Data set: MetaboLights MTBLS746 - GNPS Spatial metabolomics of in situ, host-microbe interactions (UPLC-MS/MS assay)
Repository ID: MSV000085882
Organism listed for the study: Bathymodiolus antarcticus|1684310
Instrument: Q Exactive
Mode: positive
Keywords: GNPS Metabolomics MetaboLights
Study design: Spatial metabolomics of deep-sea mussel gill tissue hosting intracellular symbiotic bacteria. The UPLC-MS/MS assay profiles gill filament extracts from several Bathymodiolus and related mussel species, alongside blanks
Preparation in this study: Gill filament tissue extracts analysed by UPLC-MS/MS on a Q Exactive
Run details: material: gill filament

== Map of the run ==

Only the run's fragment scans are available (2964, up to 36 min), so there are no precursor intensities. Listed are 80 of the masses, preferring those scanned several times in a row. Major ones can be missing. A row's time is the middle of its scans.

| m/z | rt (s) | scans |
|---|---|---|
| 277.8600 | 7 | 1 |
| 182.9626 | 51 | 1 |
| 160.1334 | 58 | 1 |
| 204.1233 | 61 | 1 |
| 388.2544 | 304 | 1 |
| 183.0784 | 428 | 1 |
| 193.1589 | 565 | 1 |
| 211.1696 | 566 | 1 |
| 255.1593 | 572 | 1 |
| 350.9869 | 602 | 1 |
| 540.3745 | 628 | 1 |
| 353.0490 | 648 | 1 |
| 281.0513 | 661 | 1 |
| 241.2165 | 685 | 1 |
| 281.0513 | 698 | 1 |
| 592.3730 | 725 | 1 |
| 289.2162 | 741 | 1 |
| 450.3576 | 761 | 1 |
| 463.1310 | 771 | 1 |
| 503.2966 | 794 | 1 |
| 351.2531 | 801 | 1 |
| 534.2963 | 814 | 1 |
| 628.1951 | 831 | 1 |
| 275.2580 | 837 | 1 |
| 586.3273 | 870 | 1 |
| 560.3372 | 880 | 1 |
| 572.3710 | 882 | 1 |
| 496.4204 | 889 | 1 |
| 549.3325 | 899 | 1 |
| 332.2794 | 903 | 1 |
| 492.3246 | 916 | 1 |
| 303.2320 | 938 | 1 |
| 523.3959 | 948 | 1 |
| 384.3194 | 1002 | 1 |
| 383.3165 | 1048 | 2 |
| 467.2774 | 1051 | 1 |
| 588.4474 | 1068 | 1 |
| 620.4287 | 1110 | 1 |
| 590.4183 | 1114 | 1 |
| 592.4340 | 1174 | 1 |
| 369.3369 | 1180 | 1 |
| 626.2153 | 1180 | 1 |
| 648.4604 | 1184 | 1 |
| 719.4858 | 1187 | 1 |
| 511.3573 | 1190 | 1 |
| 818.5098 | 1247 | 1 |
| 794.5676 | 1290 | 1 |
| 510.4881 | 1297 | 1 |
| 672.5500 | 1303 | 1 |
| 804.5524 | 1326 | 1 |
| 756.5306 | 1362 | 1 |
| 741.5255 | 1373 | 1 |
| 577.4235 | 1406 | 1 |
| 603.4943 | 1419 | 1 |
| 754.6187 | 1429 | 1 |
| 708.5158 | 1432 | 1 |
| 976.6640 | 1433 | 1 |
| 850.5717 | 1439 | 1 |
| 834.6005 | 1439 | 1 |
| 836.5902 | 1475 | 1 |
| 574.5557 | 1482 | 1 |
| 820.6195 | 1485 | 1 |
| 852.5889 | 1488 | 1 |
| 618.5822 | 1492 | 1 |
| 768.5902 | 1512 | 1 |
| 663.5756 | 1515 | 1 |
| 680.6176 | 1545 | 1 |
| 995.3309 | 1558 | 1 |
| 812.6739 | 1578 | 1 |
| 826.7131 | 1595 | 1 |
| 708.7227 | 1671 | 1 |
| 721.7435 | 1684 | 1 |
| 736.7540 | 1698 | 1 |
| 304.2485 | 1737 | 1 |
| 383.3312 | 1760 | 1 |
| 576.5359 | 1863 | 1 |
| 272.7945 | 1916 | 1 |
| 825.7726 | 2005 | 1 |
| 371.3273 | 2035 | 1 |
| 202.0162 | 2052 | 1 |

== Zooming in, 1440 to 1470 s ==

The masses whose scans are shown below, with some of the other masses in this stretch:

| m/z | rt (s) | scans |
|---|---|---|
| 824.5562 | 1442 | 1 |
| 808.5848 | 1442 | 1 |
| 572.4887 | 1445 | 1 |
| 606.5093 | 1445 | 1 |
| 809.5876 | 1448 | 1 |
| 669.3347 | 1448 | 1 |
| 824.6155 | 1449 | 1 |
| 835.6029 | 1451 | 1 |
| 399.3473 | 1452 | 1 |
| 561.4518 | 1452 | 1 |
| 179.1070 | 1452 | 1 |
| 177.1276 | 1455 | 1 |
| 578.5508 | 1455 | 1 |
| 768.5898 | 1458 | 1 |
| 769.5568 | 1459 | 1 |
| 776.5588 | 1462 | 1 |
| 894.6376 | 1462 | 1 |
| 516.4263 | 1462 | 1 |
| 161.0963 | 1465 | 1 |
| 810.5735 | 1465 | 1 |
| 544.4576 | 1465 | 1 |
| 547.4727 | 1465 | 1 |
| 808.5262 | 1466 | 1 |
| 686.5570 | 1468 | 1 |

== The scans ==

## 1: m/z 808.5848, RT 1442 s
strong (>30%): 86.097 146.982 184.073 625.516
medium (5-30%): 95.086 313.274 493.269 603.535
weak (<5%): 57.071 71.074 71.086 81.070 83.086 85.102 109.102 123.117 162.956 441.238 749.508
Tentative composition C44H84NNaO8P+. Estimated probability 0.77.
Assigned peaks: 81.070 C6H9+; 86.097 C5H12N+; 95.086 C7H11+; 146.982 C2H5NaO4P+; 493.269 C25H43NaO6P+; 603.535 C37H72NaO4+

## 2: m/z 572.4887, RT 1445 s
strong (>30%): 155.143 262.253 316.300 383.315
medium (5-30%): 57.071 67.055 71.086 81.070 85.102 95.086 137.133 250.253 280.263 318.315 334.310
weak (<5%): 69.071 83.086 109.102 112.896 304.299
triacylglycerol; TG 30:0; C33H62O6; [M+NH4]+.
Assigned peaks: 57.071 C4H9+; 67.055 C5H7+; 71.086 C5H11+; 81.070 C6H9+; 85.102 C6H13+; 95.086 C7H11+; 137.133 C10H17+; 155.143 C10H19O+

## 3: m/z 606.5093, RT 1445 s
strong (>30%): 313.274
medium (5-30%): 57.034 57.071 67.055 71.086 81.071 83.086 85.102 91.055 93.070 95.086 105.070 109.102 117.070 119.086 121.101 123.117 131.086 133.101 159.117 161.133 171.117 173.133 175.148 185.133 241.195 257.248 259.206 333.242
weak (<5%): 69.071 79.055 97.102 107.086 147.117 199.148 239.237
Ion formula C37H68NO5+; adduct and structure open. Estimated probability 1.00.
Assigned peaks: 57.034 C3H5O+; 57.071 C4H9+; 67.055 C5H7+; 69.071 C5H9+; 71.086 C5H11+; 79.055 C6H7+; 81.071 C6H9+; 83.086 C6H11+; 85.102 C6H13+; 91.055 C7H7+; 93.070 C7H9+; 95.086 C7H11+; 97.102 C7H13+; 105.070 C8H9+; 107.086 C8H11+; 109.102 C8H13+; 117.070 C9H9+; 119.086 C9H11+; 121.101 C9H13+; 123.117 C9H15+; 131.086 C10H11+; 133.101 C10H13+; 147.117 C11H15+; 159.117 C12H15+; 161.133 C12H17+; 171.117 C13H15+; 173.133 C13H17+; 175.148 C13H19+; 185.133 C14H17+; 199.148 C15H19+; 239.237 C16H31O+; 241.195 C18H25+; 257.248 C16H33O2+; 259.206 C18H27O+

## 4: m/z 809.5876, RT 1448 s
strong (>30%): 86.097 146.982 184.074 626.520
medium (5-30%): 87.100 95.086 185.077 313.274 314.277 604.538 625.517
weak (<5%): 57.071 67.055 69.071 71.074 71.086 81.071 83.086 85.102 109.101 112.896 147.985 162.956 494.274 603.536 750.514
By mass alone: 95.086 C7H11+, 86.097 C5H12N+. No confident formula. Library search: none.

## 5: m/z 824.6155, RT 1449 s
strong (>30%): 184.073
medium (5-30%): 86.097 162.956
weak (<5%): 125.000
Tentative composition C47H87NO8P+. Estimated probability 0.85.
Assigned peaks: 86.097 C5H12N+; 184.073 C5H15NO4P+

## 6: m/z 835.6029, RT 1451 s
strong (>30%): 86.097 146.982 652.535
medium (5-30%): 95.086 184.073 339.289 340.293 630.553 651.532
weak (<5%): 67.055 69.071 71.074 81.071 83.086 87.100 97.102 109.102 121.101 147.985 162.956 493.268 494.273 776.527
Tentative composition C46H86NNaO8P+. The selected precursor is its M+1 isotope peak. Estimated probability 0.54.

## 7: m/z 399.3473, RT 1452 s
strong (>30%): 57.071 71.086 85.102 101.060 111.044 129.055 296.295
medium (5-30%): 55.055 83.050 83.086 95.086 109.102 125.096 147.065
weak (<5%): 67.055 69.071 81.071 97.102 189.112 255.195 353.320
Ion C24H47O4+, likely [M+H]+ of C24H46O4; structure open. Estimated probability 0.98.
Structure candidates for C24H46O4 [M+H]+, most likely first: bis(7-methyloctyl) hexanedioate, CC(C)CCCCCCOC(=O)CCCCC(=O)OCCCCCCC(C)C: 16%; dinonyl hexanedioate, CCCCCCCCCOC(=O)CCCCC(=O)OCCCCCCCCC: 3%; something else: 81%
Assigned peaks: 55.055 C4H7+; 57.071 C4H9+; 67.055 C5H7+; 71.086 C5H11+; 81.071 C6H9+; 83.050 C5H7O+; 83.086 C6H11+; 85.102 C6H13+; 95.086 C7H11+; 97.102 C7H13+; 101.060 C5H9O2+; 109.102 C8H13+; 111.044 C6H7O2+; 125.096 C8H13O+; 129.055 C6H9O3+; 147.065 C6H11O4+

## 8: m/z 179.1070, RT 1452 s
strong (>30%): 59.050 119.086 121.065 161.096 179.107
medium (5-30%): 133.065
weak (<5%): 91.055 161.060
Ion C11H15O2+, likely [M+H]+ of C11H14O2; structure open. Estimated probability 0.89.
Structure candidates for C11H14O2 [M+H]+, most likely first: 1-[4-(2-hydroxypropan-2-yl)phenyl]ethanone, CC(=O)c1ccc(C(C)(C)O)cc1: 35%; 1-[3-(2-hydroxypropan-2-yl)phenyl]ethanone, CC(=O)c1cccc(C(C)(C)O)c1: 3%; something else: 62%
Assigned peaks: 59.050 C3H7O+; 91.055 C7H7+ (loss of C4H8O2); 119.086 C9H11+ (loss of C2H4O2); 121.065 C8H9O+ (loss of C3H6O); 133.065 C9H9O+ (loss of C2H6O); 161.096 C11H13O+ (loss of H2O); 179.107 precursor

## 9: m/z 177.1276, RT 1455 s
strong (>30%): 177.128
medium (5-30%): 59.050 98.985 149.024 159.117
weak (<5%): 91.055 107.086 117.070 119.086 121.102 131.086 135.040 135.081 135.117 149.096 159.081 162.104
Ion formula C12H17O+; adduct and structure open. Estimated probability 0.98.
Assigned peaks: 59.050 C3H7O+; 91.055 C7H7+ (loss of C5H10O); 107.086 C8H11+ (loss of C4H6O); 117.070 C9H9+ (loss of C3H8O); 119.086 C9H11+ (loss of C3H6O); 121.102 C9H13+ (loss of C3H4O); 131.086 C10H11+ (loss of C2H6O); 135.081 C9H11O+ (loss of C3H6); 149.096 C10H13O+ (loss of C2H4); 159.117 C12H15+ (loss of H2O); 177.128 precursor

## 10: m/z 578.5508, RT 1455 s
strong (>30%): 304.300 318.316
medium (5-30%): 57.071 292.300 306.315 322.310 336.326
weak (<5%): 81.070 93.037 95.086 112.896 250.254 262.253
Tentative composition C37H72NO3+.

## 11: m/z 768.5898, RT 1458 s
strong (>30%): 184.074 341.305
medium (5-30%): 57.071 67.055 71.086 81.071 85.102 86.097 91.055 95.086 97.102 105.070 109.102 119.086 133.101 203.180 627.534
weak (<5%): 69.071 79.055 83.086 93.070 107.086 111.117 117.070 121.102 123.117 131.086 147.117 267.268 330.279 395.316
[M+H]+ of PC O-36:4, C44H82NO7P (rule-based lipid annotation).
Assigned peaks: 57.071 C4H9+; 67.055 C5H7+; 69.071 C5H9+; 71.086 C5H11+; 79.055 C6H7+; 81.071 C6H9+; 83.086 C6H11+; 85.102 C6H13+; 86.097 C5H12N+; 91.055 C7H7+; 93.070 C7H9+; 95.086 C7H11+; 97.102 C7H13+; 105.070 C8H9+; 109.102 C8H13+; 119.086 C9H11+; 133.101 C10H13+; 184.074 C5H15NO4P+; 203.180 C15H23+

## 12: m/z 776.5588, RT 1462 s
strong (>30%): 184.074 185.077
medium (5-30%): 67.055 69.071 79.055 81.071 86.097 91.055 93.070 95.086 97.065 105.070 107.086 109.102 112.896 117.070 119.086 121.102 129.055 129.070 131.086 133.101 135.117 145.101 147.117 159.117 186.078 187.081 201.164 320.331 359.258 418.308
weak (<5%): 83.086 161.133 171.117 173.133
Ion formula C45H79NO7P+; adduct and structure open. Estimated probability 0.98. Class: Glycerophospholipids.
Assigned peaks: 67.055 C5H7+; 69.071 C5H9+; 79.055 C6H7+; 81.071 C6H9+; 83.086 C6H11+; 86.097 C5H12N+; 91.055 C7H7+; 93.070 C7H9+; 95.086 C7H11+; 97.065 C6H9O+; 105.070 C8H9+; 107.086 C8H11+; 109.102 C8H13+; 117.070 C9H9+; 119.086 C9H11+; 121.102 C9H13+; 129.055 C6H9O3+; 129.070 C10H9+; 131.086 C10H11+; 133.101 C10H13+; 135.117 C10H15+; 145.101 C11H13+; 147.117 C11H15+; 159.117 C12H15+; 161.133 C12H17+; 171.117 C13H15+; 173.133 C13H17+; 184.074 C5H15NO4P+; 201.164 C15H21+; 418.308 C22H45NO4P+

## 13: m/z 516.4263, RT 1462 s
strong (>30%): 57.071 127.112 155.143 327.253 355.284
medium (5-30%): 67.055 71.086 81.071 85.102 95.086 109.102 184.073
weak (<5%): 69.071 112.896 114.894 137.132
Ion C29H58NO6+, likely [M+NH4]+ of C29H54O6; structure open. Estimated probability 0.99. Class: Glycerolipids.
Assigned peaks: 57.071 C4H9+; 67.055 C5H7+; 71.086 C5H11+; 81.071 C6H9+; 85.102 C6H13+; 95.086 C7H11+; 109.102 C8H13+; 127.112 C8H15O+; 155.143 C10H19O+; 355.284 C21H39O4+

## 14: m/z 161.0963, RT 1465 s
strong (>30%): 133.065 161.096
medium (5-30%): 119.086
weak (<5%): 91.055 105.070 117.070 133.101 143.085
Ion formula C11H13O+; adduct and structure open. Estimated probability 1.00.
Assigned peaks: 91.055 C7H7+ (loss of C4H6O); 105.070 C8H9+ (loss of C3H4O); 119.086 C9H11+ (loss of C2H2O); 133.065 C9H9O+ (loss of C2H4); 133.101 C10H13+ (loss of CO); 161.096 precursor

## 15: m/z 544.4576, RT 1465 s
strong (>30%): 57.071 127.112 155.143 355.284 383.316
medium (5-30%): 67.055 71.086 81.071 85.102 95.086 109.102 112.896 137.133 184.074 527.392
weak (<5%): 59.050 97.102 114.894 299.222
Ion formula C31H62NO6+; adduct and structure open. Estimated probability 1.00.
Assigned peaks: 57.071 C4H9+; 67.055 C5H7+; 71.086 C5H11+; 81.071 C6H9+; 85.102 C6H13+; 95.086 C7H11+; 109.102 C8H13+; 127.112 C8H15O+; 137.133 C10H17+; 155.143 C10H19O+; 383.316 C23H43O4+

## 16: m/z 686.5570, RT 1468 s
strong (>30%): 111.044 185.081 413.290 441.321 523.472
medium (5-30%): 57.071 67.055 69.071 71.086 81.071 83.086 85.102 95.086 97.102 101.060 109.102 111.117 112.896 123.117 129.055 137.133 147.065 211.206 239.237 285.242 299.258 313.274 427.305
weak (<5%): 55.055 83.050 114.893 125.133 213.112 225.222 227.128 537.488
Tentative composition C39H76NO8+.
Assigned peaks: 55.055 C4H7+; 57.071 C4H9+; 67.055 C5H7+; 69.071 C5H9+; 71.086 C5H11+; 81.071 C6H9+; 83.086 C6H11+; 85.102 C6H13+; 95.086 C7H11+; 97.102 C7H13+; 101.060 C5H9O2+; 109.102 C8H13+; 111.044 C6H7O2+; 111.117 C8H15+; 123.117 C9H15+; 129.055 C6H9O3+; 137.133 C10H17+; 147.065 C6H11O4+; 185.081 C9H13O4+; 211.206 C14H27O+; 225.222 C15H29O+; 239.237 C16H31O+; 299.258 C18H35O3+; 413.290 C23H41O6+; 523.472 C33H63O4+

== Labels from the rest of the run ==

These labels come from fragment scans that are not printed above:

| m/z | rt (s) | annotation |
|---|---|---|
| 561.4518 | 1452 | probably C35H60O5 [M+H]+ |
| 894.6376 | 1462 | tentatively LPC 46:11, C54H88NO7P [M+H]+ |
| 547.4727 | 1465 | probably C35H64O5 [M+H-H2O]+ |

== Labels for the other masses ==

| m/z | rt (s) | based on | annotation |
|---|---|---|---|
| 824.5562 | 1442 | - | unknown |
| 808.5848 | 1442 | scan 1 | tentatively C44H84NNaO8P+ |
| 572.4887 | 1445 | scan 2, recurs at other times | TG 30:0, C33H62O6 [M+NH4]+ (perhaps background, or a peak's tail) |
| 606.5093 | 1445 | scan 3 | C37H68NO5+ |
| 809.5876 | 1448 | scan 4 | unknown |
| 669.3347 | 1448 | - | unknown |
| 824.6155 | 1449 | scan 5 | tentatively C47H87NO8P+ |
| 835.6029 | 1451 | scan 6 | perhaps an isotope peak of C46H86NNaO8P+ |
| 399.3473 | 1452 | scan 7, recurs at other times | probably C24H46O4 [M+H]+ (perhaps background, or a peak's tail) |
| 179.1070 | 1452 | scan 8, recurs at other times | probably C11H14O2 [M+H]+ (perhaps background, or a peak's tail) |
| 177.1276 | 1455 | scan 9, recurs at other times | C12H17O+ (perhaps background, or a peak's tail) |
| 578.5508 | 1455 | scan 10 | tentatively C37H72NO3+ |
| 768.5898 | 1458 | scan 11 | PC O-36:4, C44H82NO7P [M+H]+ |
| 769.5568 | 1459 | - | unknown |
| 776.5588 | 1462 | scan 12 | C45H79NO7P+ |
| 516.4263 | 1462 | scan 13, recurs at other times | probably C29H54O6 [M+NH4]+ (perhaps background, or a peak's tail) |
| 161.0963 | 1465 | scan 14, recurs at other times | C11H13O+ (perhaps background, or a peak's tail) |
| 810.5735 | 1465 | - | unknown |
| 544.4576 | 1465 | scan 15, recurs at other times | C31H62NO6+ (perhaps background, or a peak's tail) |
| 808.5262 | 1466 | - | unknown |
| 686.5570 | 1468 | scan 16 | tentatively C39H76NO8+ |